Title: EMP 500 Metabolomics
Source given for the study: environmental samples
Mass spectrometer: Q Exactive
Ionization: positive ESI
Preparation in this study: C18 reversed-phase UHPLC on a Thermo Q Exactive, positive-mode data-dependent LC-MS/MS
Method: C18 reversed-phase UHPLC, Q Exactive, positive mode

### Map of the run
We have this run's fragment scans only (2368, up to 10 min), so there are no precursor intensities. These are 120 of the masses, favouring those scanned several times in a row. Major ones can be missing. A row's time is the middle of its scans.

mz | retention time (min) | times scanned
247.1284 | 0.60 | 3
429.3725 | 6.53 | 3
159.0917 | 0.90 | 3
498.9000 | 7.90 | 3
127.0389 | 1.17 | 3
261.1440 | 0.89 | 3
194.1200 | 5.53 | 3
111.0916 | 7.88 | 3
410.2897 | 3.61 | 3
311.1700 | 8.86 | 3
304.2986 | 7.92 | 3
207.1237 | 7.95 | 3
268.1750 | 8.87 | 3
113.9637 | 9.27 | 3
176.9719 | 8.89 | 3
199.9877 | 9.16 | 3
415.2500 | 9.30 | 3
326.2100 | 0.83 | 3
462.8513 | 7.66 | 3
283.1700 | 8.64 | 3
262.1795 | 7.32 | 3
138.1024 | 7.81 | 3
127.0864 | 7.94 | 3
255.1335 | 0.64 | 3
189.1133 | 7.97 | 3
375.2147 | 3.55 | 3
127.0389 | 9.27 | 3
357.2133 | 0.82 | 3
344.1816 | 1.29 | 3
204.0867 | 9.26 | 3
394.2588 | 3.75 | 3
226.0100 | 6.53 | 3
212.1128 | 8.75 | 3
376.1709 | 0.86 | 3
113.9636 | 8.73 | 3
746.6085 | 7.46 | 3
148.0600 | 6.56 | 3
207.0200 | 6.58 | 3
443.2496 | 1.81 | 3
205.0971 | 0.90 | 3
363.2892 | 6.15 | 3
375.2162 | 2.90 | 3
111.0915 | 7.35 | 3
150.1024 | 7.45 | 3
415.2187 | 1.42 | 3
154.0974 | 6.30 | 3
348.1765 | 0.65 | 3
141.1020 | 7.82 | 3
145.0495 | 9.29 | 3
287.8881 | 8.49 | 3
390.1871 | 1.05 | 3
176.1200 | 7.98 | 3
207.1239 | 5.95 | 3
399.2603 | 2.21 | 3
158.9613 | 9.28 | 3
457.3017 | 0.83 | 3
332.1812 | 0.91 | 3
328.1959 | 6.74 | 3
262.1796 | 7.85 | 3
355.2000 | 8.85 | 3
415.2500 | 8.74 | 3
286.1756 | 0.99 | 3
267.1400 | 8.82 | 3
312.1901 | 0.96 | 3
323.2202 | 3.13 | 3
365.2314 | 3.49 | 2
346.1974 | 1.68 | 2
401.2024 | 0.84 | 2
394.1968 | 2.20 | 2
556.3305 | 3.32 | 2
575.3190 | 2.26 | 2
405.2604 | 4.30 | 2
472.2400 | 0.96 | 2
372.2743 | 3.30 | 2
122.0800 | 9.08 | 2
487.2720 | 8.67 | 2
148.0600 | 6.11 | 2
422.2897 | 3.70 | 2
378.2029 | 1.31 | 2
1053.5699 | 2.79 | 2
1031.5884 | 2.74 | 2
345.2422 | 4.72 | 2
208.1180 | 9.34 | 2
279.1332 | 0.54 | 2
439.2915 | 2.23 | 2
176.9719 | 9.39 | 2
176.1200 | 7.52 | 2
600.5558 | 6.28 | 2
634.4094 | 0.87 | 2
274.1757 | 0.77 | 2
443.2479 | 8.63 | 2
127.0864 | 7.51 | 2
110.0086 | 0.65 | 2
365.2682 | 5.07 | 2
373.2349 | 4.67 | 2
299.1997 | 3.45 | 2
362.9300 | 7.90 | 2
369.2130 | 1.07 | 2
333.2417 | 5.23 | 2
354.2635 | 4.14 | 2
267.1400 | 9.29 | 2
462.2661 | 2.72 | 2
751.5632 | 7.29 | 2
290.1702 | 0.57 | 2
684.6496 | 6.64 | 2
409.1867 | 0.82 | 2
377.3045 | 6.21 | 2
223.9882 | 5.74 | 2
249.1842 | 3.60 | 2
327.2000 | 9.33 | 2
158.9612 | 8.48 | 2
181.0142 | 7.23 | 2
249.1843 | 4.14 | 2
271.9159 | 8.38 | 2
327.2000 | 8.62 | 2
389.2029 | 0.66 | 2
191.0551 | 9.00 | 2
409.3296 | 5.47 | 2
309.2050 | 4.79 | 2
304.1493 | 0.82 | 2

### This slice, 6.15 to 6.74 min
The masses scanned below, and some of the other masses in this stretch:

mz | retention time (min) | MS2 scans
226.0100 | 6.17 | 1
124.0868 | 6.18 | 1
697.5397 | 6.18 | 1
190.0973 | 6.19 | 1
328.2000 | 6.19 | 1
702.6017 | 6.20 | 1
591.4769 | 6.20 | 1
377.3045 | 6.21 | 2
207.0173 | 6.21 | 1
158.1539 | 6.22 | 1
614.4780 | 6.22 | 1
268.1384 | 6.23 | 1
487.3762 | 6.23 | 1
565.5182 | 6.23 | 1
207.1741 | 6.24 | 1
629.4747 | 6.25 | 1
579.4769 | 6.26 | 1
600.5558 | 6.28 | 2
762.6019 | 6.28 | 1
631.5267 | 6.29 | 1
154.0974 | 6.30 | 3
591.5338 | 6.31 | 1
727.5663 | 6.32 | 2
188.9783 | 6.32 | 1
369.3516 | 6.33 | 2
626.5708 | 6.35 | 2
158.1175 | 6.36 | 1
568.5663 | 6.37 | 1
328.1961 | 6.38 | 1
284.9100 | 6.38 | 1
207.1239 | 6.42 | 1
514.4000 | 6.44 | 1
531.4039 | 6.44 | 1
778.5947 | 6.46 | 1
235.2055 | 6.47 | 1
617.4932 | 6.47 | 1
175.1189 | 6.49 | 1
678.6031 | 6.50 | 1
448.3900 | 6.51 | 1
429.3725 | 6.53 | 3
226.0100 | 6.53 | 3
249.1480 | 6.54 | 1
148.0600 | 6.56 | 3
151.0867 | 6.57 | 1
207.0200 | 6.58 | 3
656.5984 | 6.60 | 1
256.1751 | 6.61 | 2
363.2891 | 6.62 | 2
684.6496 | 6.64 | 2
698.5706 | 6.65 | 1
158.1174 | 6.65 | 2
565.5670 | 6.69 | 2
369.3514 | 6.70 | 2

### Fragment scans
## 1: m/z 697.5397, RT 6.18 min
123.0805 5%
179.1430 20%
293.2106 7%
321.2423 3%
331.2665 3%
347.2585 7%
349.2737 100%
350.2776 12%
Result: Best ion formula, uncertain: C44H73O6+. Estimated probability 0.65.
Fragment ions: m/z 123.0805 C8H11O+; m/z 179.1430 C12H19O+; m/z 293.2106 C18H29O3+; m/z 347.2585 C22H35O3+; m/z 349.2737 C22H37O3+

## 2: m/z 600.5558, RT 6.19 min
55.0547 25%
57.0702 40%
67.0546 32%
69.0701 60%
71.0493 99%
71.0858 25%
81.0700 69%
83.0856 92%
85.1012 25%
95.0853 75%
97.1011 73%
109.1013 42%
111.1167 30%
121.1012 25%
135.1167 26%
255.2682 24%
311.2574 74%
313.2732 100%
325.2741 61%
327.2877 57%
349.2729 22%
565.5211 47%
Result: diacylglycerol; DG 16:0_17:0; C36H70O5; [M+NH4]+. Branching and the place of the chain on the backbone are not determined.
Fragment ions: m/z 55.0547 C4H7+; m/z 57.0702 C4H9+; m/z 67.0546 C5H7+; m/z 69.0701 C5H9+; m/z 71.0493 C4H7O+; m/z 71.0858 C5H11+; m/z 81.0700 C6H9+; m/z 83.0856 C6H11+; m/z 85.1012 C6H13+; m/z 95.0853 C7H11+; m/z 97.1011 C7H13+; m/z 109.1013 C8H13+; m/z 111.1167 C8H15+; m/z 121.1012 C9H13+; m/z 135.1167 C10H15+; m/z 255.2682 C17H35O+; m/z 311.2574 C19H35O3+; m/z 313.2732 C19H37O3+; m/z 325.2741 C20H37O3+; m/z 327.2877 C20H39O3+; m/z 565.5211 C36H69O4+ (loss of H2O + NH3)

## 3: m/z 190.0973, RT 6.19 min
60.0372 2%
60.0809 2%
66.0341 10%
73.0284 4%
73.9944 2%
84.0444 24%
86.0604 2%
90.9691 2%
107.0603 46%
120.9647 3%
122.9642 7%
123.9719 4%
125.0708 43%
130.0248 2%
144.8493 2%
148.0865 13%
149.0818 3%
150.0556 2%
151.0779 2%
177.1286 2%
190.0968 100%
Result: Ion C10H12N3O+, likely [M+H]+ of C10H11N3O; structure open. Estimated probability 0.90.
Structure candidates for C10H11N3O [M+H]+, most likely first: Cc1cc(C)n2c(=O)cc(C)nc2n1 (in silico): 20%; something else: 80%
Fragment ions: m/z 66.0341 C4H4N+ (loss of C6H8N2O); m/z 84.0444 C4H6NO+ (loss of C6H6N2); m/z 86.0604 C4H8NO+ (loss of C6H4N2); m/z 107.0603 C6H7N2+ (loss of C4H5NO); m/z 125.0708 C6H9N2O+ (loss of C4H3N); m/z 148.0865 C8H10N3+ (loss of C2H2O); m/z 190.0968 C10H12N3O+ (precursor)

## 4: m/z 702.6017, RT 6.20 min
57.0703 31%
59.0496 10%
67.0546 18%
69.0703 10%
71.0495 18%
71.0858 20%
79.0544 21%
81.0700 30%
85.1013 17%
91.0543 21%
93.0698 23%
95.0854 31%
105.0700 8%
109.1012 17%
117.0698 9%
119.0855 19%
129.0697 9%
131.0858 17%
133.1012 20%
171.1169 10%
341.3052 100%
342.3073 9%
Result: Tentative formulas, best first: C44H80NO5+ 0.87. The first would be C44H76O5 as [M+NH4]+. Assuming C44H80NO5+: fragment formulas: 341.3052 C21H41O3+, 171.1169 C13H15+, 133.1012 C10H13+, 131.0858 C10H11+, 129.0697 C10H9+, 119.0855 C9H11+, 117.0698 C9H9+, 109.1012 C8H13+, 105.0700 C8H9+, 95.0854 C7H11+, 93.0698 C7H9+, 91.0543 C7H7+, 85.1013 C6H13+, 81.0700 C6H9+, 79.0544 C6H7+, 71.0858 C5H11+, 71.0495 C4H7O+, 69.0703 C5H9+, 67.0546 C5H7+, 59.0496 C3H7O+, 57.0703 C4H9+.

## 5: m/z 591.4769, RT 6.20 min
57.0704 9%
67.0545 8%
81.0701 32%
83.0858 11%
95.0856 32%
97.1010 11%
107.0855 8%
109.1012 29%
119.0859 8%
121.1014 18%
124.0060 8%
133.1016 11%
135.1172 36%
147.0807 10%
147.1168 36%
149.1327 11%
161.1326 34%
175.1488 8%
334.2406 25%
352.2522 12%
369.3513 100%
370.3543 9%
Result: Best ion formula, uncertain: C40H63O3+. Estimated probability 0.53.
Structure candidates for C40H62O3 [M+H]+, most likely first: CCCCCCOc1ccc(C(=O)OC2CCC3(C)C(=CCC4C3CCC3(C)C(C(C)CCCC(C)C)CCC43)C2)cc1: 8%; Cc1ccc(OCCCCCC(=O)OC2CCC3(C)C(=CCC4C3CCC3(C)C(C(C)CCCC(C)C)CCC43)C2)cc1: 5%; something else: 87%
Fragment ions: m/z 57.0704 C4H9+; m/z 67.0545 C5H7+; m/z 81.0701 C6H9+; m/z 83.0858 C6H11+; m/z 95.0856 C7H11+; m/z 97.1010 C7H13+; m/z 107.0855 C8H11+; m/z 109.1012 C8H13+; m/z 119.0859 C9H11+; m/z 121.1014 C9H13+; m/z 133.1016 C10H13+; m/z 135.1172 C10H15+; m/z 147.0807 C10H11O+; m/z 147.1168 C11H15+; m/z 149.1327 C11H17+; m/z 161.1326 C12H17+; m/z 175.1488 C13H19+; m/z 369.3513 C27H45+

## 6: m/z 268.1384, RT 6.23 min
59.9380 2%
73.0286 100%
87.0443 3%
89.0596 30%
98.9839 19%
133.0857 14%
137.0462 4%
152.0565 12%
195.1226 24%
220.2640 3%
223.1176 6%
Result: Ion C10H22NO7+, likely [M+NH4]+ of C10H18O7; structure open. Estimated probability 0.97.
Structure candidates for C10H18O7 [M+NH4]+, most likely first: 2-[2-[2-(2-formyloxyethoxy)ethoxy]ethoxy]ethyl formate, O=COCCOCCOCCOCCOC=O: 44%; O=CC(=O)OCCOCCOCCOCCO (in silico): 6%; something else: 50%
Fragment ions: m/z 73.0286 C3H5O2+ (loss of C7H17NO5); m/z 89.0596 C4H9O2+ (loss of C6H13NO5); m/z 133.0857 C6H13O3+ (loss of C4H9NO4); m/z 195.1226 C8H19O5+ (loss of C2H3NO2); m/z 223.1176 C9H19O6+ (loss of CH3NO)

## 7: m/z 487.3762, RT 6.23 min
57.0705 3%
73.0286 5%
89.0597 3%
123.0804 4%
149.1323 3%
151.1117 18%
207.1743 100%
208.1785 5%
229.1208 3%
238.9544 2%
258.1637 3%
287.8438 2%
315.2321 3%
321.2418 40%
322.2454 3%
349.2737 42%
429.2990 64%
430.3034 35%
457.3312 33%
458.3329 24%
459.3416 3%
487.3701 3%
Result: Best ion formula, uncertain: C31H51O4+. Estimated probability 0.55.
Fragment ions: m/z 73.0286 C3H5O2+; m/z 151.1117 C10H15O+; m/z 207.1743 C14H23O+; m/z 321.2418 C20H33O3+ (loss of C11H18O); m/z 349.2737 C22H37O3+ (loss of C9H14O); m/z 429.2990 C27H41O4+ (loss of C4H10); m/z 457.3312 C29H45O4+ (loss of C2H6)

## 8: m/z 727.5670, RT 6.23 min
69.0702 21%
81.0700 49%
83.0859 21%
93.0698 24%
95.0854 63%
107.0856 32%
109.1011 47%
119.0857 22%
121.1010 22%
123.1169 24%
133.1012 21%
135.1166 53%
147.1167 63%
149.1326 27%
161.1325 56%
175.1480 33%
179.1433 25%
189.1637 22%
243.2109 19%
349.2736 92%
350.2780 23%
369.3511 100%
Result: Low-mass fragments fit 161.1325 C12H17+, 149.1326 C11H17+, 147.1167 C11H15+, 135.1166 C10H15+, 133.1012 C10H13+, 123.1169 C9H15+, 121.1010 C9H13+, 119.0857 C9H11+, 109.1011 C8H13+, 107.0856 C8H11+, 95.0854 C7H11+, 93.0698 C7H9+, 83.0859 C6H11+, 81.0700 C6H9+, 69.0702 C5H9+. Tentative formulas, best first: C42H79O9+ 0.14; C49H75O4+ 0.12.

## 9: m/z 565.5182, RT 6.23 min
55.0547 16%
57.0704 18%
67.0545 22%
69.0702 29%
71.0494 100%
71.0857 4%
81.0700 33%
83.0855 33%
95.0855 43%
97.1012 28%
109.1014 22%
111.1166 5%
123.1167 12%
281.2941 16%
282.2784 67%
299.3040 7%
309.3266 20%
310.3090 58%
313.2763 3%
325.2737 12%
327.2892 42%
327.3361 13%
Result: Appears at about the same time as scan 2, and the two masses fit one molecule, C36H70O5, as [M+NH4]+ there and [M+H-H2O]+ here. Going by this scan only: Low-mass fragments fit 123.1167 C9H15+, 109.1014 C8H13+, 97.1012 C7H13+, 95.0855 C7H11+, 83.0855 C6H11+, 81.0700 C6H9+, 71.0494 C4H7O+, 69.0702 C5H9+, 67.0545 C5H7+, 57.0704 C4H9+, 55.0547 C4H7+.

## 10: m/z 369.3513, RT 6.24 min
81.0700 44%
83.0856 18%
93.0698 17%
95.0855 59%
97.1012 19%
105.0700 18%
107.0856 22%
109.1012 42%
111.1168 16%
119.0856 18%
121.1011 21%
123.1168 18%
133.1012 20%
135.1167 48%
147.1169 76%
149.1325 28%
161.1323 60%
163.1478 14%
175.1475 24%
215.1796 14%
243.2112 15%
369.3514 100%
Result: Ion formula C27H45+; adduct and structure open. Estimated probability 1.00.
Fragment ions: m/z 81.0700 C6H9+; m/z 83.0856 C6H11+; m/z 93.0698 C7H9+; m/z 95.0855 C7H11+; m/z 97.1012 C7H13+; m/z 105.0700 C8H9+; m/z 107.0856 C8H11+; m/z 109.1012 C8H13+; m/z 111.1168 C8H15+; m/z 119.0856 C9H11+; m/z 121.1011 C9H13+; m/z 123.1168 C9H15+; m/z 133.1012 C10H13+; m/z 135.1167 C10H15+; m/z 147.1169 C11H15+; m/z 149.1325 C11H17+; m/z 161.1323 C12H17+; m/z 163.1478 C12H19+; m/z 175.1475 C13H19+ (loss of C14H26); m/z 215.1796 C16H23+ (loss of C11H22); m/z 243.2112 C18H27+ (loss of C9H18); m/z 369.3514 C27H45+ (precursor)

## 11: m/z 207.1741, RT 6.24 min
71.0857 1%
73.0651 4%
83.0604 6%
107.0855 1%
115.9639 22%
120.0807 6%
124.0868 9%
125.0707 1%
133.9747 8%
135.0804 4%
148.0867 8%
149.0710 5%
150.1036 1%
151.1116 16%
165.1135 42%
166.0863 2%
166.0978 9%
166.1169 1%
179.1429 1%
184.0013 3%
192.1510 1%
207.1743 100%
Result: Neutral losses: C4H8 to 151.1116. Low-mass fragments fit 151.1116 C10H15O+, 135.0804 C9H11O+, 73.0651 C4H9O+.

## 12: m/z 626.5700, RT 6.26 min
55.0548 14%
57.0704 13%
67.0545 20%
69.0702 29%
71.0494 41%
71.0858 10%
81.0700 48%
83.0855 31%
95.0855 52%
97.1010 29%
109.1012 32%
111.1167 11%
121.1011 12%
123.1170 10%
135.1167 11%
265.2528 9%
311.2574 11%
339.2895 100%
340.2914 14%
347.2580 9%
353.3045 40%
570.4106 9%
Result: Best ion formula, uncertain: C38H76NO5+.
Fragment ions: m/z 55.0548 C4H7+; m/z 57.0704 C4H9+; m/z 67.0545 C5H7+; m/z 69.0702 C5H9+; m/z 71.0494 C4H7O+; m/z 71.0858 C5H11+; m/z 81.0700 C6H9+; m/z 83.0855 C6H11+; m/z 95.0855 C7H11+; m/z 97.1010 C7H13+; m/z 109.1012 C8H13+; m/z 111.1167 C8H15+; m/z 121.1011 C9H13+; m/z 123.1170 C9H15+; m/z 135.1167 C10H15+; m/z 265.2528 C18H33O+; m/z 311.2574 C19H35O3+; m/z 339.2895 C21H39O3+; m/z 353.3045 C22H41O3+

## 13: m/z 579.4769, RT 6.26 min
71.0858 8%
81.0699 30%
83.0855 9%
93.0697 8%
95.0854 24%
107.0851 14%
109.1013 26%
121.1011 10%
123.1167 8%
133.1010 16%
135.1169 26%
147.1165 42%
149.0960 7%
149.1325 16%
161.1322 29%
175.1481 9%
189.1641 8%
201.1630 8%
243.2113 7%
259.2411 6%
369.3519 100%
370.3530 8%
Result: Best ion formula, uncertain: C39H63O3+. Estimated probability 0.53.
Fragment ions: m/z 71.0858 C5H11+; m/z 81.0699 C6H9+; m/z 83.0855 C6H11+; m/z 93.0697 C7H9+; m/z 95.0854 C7H11+; m/z 107.0851 C8H11+; m/z 109.1013 C8H13+; m/z 121.1011 C9H13+; m/z 123.1167 C9H15+; m/z 133.1010 C10H13+; m/z 135.1169 C10H15+; m/z 147.1165 C11H15+; m/z 149.0960 C10H13O+; m/z 149.1325 C11H17+; m/z 161.1322 C12H17+; m/z 175.1481 C13H19+; m/z 189.1641 C14H21+; m/z 201.1630 C15H21+; m/z 243.2113 C18H27+; m/z 259.2411 C19H31+; m/z 369.3519 C27H45+

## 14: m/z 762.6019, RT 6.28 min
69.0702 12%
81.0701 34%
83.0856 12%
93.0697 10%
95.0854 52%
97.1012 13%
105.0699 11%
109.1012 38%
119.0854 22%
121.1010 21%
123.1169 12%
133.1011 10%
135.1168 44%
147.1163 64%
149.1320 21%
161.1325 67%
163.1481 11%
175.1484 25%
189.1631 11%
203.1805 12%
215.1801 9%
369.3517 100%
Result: Best ion formula, uncertain: C49H80NO5+. Estimated probability 0.53.
Structure candidates for C49H76O5 [M+NH4]+, most likely first: CCCCCC1CCC(C(=O)Oc2ccc(OCCCC(=O)OC3CCC4(C)C(=CCC5C4CCC4(C)C(C(C)CCCC(C)C)CCC54)C3)cc2)CC1: 14%; something else: 86%
Fragment ions: m/z 69.0702 C5H9+; m/z 81.0701 C6H9+; m/z 83.0856 C6H11+; m/z 93.0697 C7H9+; m/z 95.0854 C7H11+; m/z 97.1012 C7H13+; m/z 105.0699 C8H9+; m/z 109.1012 C8H13+; m/z 119.0854 C9H11+; m/z 121.1010 C9H13+; m/z 123.1169 C9H15+; m/z 133.1011 C10H13+; m/z 135.1168 C10H15+; m/z 147.1163 C11H15+; m/z 149.1320 C11H17+; m/z 161.1325 C12H17+; m/z 163.1481 C12H19+; m/z 175.1484 C13H19+; m/z 189.1631 C14H21+; m/z 215.1801 C16H23+; m/z 369.3517 C27H45+

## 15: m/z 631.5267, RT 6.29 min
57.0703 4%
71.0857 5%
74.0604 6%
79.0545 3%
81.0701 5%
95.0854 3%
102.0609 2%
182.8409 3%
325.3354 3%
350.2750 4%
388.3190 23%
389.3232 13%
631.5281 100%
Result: Best ion formula, uncertain: C38H72NaO5+.
Fragment ions: m/z 57.0703 C4H9+; m/z 71.0857 C5H11+; m/z 79.0545 C6H7+; m/z 81.0701 C6H9+; m/z 95.0854 C7H11+; m/z 631.5281 C38H72NaO5+ (precursor)

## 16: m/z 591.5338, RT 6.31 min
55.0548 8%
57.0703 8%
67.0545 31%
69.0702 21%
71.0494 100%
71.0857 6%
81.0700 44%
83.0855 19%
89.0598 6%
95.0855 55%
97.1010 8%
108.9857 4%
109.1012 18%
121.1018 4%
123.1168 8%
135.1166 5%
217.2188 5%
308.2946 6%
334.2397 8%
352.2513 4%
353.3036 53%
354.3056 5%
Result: Best ion formula, uncertain: C38H71O4+. Estimated probability 0.80.
Fragment ions: m/z 55.0548 C4H7+; m/z 57.0703 C4H9+; m/z 67.0545 C5H7+; m/z 69.0702 C5H9+; m/z 71.0494 C4H7O+; m/z 71.0857 C5H11+; m/z 81.0700 C6H9+; m/z 83.0855 C6H11+; m/z 95.0855 C7H11+; m/z 97.1010 C7H13+; m/z 109.1012 C8H13+; m/z 121.1018 C9H13+; m/z 123.1168 C9H15+; m/z 135.1166 C10H15+; m/z 353.3036 C22H41O3+

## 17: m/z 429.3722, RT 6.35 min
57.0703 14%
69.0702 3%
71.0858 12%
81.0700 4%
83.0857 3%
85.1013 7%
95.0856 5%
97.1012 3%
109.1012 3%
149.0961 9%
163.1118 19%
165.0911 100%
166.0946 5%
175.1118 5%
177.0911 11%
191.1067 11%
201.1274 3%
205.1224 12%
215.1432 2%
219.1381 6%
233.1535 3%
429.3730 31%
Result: Ion formula C29H49O2+; adduct and structure open. Estimated probability 0.99. Likely class: Prenol lipids.
Fragment ions: m/z 57.0703 C4H9+; m/z 71.0858 C5H11+; m/z 85.1013 C6H13+; m/z 95.0856 C7H11+; m/z 149.0961 C10H13O+; m/z 163.1118 C11H15O+; m/z 165.0911 C10H13O2+; m/z 175.1118 C12H15O+; m/z 177.0911 C11H13O2+; m/z 191.1067 C12H15O2+; m/z 205.1224 C13H17O2+; m/z 219.1381 C14H19O2+; m/z 429.3730 C29H49O2+ (precursor)

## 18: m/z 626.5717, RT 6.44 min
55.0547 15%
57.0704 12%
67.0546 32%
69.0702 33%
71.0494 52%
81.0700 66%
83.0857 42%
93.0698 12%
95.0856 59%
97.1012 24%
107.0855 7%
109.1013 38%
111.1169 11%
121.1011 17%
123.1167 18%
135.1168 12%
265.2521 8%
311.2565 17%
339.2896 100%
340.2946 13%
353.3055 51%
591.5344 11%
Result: Best ion formula, uncertain: C38H76NO5+.
Fragment ions: m/z 55.0547 C4H7+; m/z 57.0704 C4H9+; m/z 67.0546 C5H7+; m/z 69.0702 C5H9+; m/z 71.0494 C4H7O+; m/z 81.0700 C6H9+; m/z 83.0857 C6H11+; m/z 93.0698 C7H9+; m/z 95.0856 C7H11+; m/z 97.1012 C7H13+; m/z 107.0855 C8H11+; m/z 109.1013 C8H13+; m/z 111.1169 C8H15+; m/z 121.1011 C9H13+; m/z 123.1167 C9H15+; m/z 135.1168 C10H15+; m/z 265.2521 C18H33O+; m/z 311.2565 C19H35O3+; m/z 339.2896 C21H39O3+; m/z 353.3055 C22H41O3+; m/z 591.5344 C38H71O4+ (loss of H2O + NH3)

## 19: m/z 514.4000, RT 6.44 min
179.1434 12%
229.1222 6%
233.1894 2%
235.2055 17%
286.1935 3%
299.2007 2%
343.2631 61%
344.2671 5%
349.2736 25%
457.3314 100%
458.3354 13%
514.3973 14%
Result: Tentative formulas, best first: C31H52N3O3+ 0.33.

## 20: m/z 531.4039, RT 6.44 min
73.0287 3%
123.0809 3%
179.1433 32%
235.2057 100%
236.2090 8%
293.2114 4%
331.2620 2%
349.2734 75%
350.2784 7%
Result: Best ion formula, uncertain: C33H55O5+. Estimated probability 0.51.
Fragment ions: m/z 179.1433 C12H19O+; m/z 235.2057 C16H27O+; m/z 293.2114 C18H29O3+; m/z 349.2734 C22H37O3+ (loss of C11H18O2)

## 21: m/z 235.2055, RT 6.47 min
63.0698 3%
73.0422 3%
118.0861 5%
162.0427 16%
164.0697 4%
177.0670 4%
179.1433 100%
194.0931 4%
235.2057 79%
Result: Best ion formula, uncertain: C16H27O+. Estimated probability 0.73.
Fragment ions: m/z 179.1433 C12H19O+ (loss of C4H8); m/z 235.2057 C16H27O+ (precursor)

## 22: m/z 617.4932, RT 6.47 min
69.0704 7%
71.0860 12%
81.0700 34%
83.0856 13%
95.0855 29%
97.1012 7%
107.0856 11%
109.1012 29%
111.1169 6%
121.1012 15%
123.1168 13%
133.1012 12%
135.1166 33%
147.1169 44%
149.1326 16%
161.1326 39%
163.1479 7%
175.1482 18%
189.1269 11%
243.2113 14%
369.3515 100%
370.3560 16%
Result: Low-mass fragments fit 163.1479 C12H19+, 161.1326 C12H17+, 149.1326 C11H17+, 147.1169 C11H15+, 135.1166 C10H15+, 133.1012 C10H13+, 123.1168 C9H15+, 121.1012 C9H13+, 111.1169 C8H15+, 109.1012 C8H13+, 107.0856 C8H11+, 97.1012 C7H13+, 95.0855 C7H11+, 83.0856 C6H11+, 81.0700 C6H9+, 71.0860 C5H11+, 69.0704 C5H9+. Tentative formulas, best first: C42H65O3+ 0.41.

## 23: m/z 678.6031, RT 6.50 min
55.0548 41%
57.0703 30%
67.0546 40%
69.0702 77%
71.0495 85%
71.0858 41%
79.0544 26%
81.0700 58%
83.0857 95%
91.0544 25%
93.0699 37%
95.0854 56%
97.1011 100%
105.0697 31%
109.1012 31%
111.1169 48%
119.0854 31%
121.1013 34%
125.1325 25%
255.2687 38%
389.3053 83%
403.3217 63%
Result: Low-mass fragments fit 125.1325 C9H17+, 121.1013 C9H13+, 119.0854 C9H11+, 111.1169 C8H15+, 109.1012 C8H13+, 105.0697 C8H9+, 97.1011 C7H13+, 95.0854 C7H11+, 93.0699 C7H9+, 91.0544 C7H7+, 83.0857 C6H11+, 81.0700 C6H9+, 79.0544 C6H7+, 71.0858 C5H11+, 71.0495 C4H7O+, 69.0702 C5H9+, 67.0546 C5H7+, 57.0703 C4H9+, 55.0548 C4H7+.

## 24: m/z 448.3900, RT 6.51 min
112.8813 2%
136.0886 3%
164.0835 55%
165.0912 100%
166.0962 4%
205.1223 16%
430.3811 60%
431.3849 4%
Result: Neutral losses: H2O to 430.3811. Tentative formulas, best first: C27H50N3O2+ 0.77. The first would be C27H49N3O2 as [M+H]+. Assuming C27H50N3O2+: fragment formulas: 430.3811 C27H48N3O+, 205.1223 C13H17O2+, 165.0912 C10H13O2+.

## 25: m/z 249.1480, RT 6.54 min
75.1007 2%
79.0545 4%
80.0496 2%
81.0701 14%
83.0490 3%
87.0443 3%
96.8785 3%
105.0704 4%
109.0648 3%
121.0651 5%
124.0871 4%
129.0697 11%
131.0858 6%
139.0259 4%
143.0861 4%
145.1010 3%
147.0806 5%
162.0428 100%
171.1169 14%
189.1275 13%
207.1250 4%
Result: Best ion formula, uncertain: C15H21O3+. Some main peaks are unassigned, so the spectrum may be mixed.

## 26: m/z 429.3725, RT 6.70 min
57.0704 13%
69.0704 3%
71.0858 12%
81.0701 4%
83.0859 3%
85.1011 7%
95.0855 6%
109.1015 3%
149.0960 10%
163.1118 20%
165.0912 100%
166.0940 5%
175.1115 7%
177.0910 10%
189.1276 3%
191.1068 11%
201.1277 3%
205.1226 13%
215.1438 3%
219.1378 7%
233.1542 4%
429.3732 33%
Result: Ion formula C29H49O2+; adduct and structure open. Estimated probability 0.99.
Fragment ions: m/z 57.0704 C4H9+; m/z 71.0858 C5H11+; m/z 81.0701 C6H9+; m/z 85.1011 C6H13+; m/z 95.0855 C7H11+; m/z 149.0960 C10H13O+; m/z 163.1118 C11H15O+; m/z 165.0912 C10H13O2+; m/z 175.1115 C12H15O+; m/z 177.0910 C11H13O2+; m/z 191.1068 C12H15O2+; m/z 205.1226 C13H17O2+; m/z 219.1378 C14H19O2+; m/z 233.1542 C15H21O2+ (loss of C14H28); m/z 429.3732 C29H49O2+ (precursor)

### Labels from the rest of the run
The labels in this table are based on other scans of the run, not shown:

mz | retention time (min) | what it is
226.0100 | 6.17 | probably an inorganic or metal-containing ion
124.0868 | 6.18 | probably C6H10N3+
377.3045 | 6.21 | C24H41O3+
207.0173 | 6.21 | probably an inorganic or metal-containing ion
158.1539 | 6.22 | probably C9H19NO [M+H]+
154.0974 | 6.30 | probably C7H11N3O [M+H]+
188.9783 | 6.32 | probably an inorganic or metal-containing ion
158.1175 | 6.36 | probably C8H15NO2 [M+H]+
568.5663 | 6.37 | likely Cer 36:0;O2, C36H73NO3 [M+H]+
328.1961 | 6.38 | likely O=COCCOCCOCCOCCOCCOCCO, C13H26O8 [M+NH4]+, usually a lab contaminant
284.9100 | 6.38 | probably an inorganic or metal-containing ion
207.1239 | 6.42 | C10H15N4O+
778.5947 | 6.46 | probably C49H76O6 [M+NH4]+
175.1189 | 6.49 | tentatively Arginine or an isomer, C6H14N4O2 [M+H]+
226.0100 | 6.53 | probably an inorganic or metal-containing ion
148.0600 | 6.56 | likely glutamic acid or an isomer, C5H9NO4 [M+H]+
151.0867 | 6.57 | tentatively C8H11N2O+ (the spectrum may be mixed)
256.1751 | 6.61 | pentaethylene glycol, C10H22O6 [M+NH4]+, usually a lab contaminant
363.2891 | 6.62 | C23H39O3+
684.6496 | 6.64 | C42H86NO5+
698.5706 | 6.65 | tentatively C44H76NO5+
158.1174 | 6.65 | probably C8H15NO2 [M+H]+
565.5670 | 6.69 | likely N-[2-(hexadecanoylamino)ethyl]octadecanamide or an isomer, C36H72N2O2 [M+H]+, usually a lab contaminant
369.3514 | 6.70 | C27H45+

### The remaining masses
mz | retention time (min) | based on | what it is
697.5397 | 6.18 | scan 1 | tentatively C44H73O6+
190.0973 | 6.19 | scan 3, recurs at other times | probably C10H11N3O [M+H]+ (perhaps background, or a peak's tail)
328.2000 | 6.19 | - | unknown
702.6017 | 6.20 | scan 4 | unknown
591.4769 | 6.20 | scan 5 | tentatively C40H63O3+
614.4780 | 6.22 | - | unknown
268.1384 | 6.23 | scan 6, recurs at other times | probably C10H18O7 [M+NH4]+ (perhaps background, or a peak's tail)
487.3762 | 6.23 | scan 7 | tentatively C31H51O4+
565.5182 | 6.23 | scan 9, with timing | probably [M+H-H2O]+ of the molecule that gives 600.5558 (DG 16:0_17:0)
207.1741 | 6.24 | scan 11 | unknown
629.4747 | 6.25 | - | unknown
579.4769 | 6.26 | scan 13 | tentatively C39H63O3+
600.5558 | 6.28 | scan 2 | DG 16:0_17:0, C36H70O5 [M+NH4]+
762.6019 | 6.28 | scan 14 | tentatively C49H80NO5+
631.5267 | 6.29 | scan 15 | tentatively C38H72NaO5+
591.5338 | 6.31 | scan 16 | tentatively C38H71O4+
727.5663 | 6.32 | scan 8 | unknown
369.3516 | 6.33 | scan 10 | C27H45+
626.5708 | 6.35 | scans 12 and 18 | tentatively C38H76NO5+
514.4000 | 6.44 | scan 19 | unknown
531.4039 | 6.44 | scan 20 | tentatively C33H55O5+
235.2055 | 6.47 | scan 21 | tentatively C16H27O+
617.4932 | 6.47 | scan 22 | unknown
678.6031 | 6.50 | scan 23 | unknown
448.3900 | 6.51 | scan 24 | unknown
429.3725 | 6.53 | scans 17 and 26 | C29H49O2+
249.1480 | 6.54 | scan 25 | tentatively C15H21O3+ (the spectrum may be mixed)
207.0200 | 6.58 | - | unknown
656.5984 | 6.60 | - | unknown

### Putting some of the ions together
- At 6.28 min, 2 masses probably come from one molecule, DG 16:0_17:0 (C36H70O5): 600.5558 [M+NH4]+ and 565.5182 [M+H-H2O]+.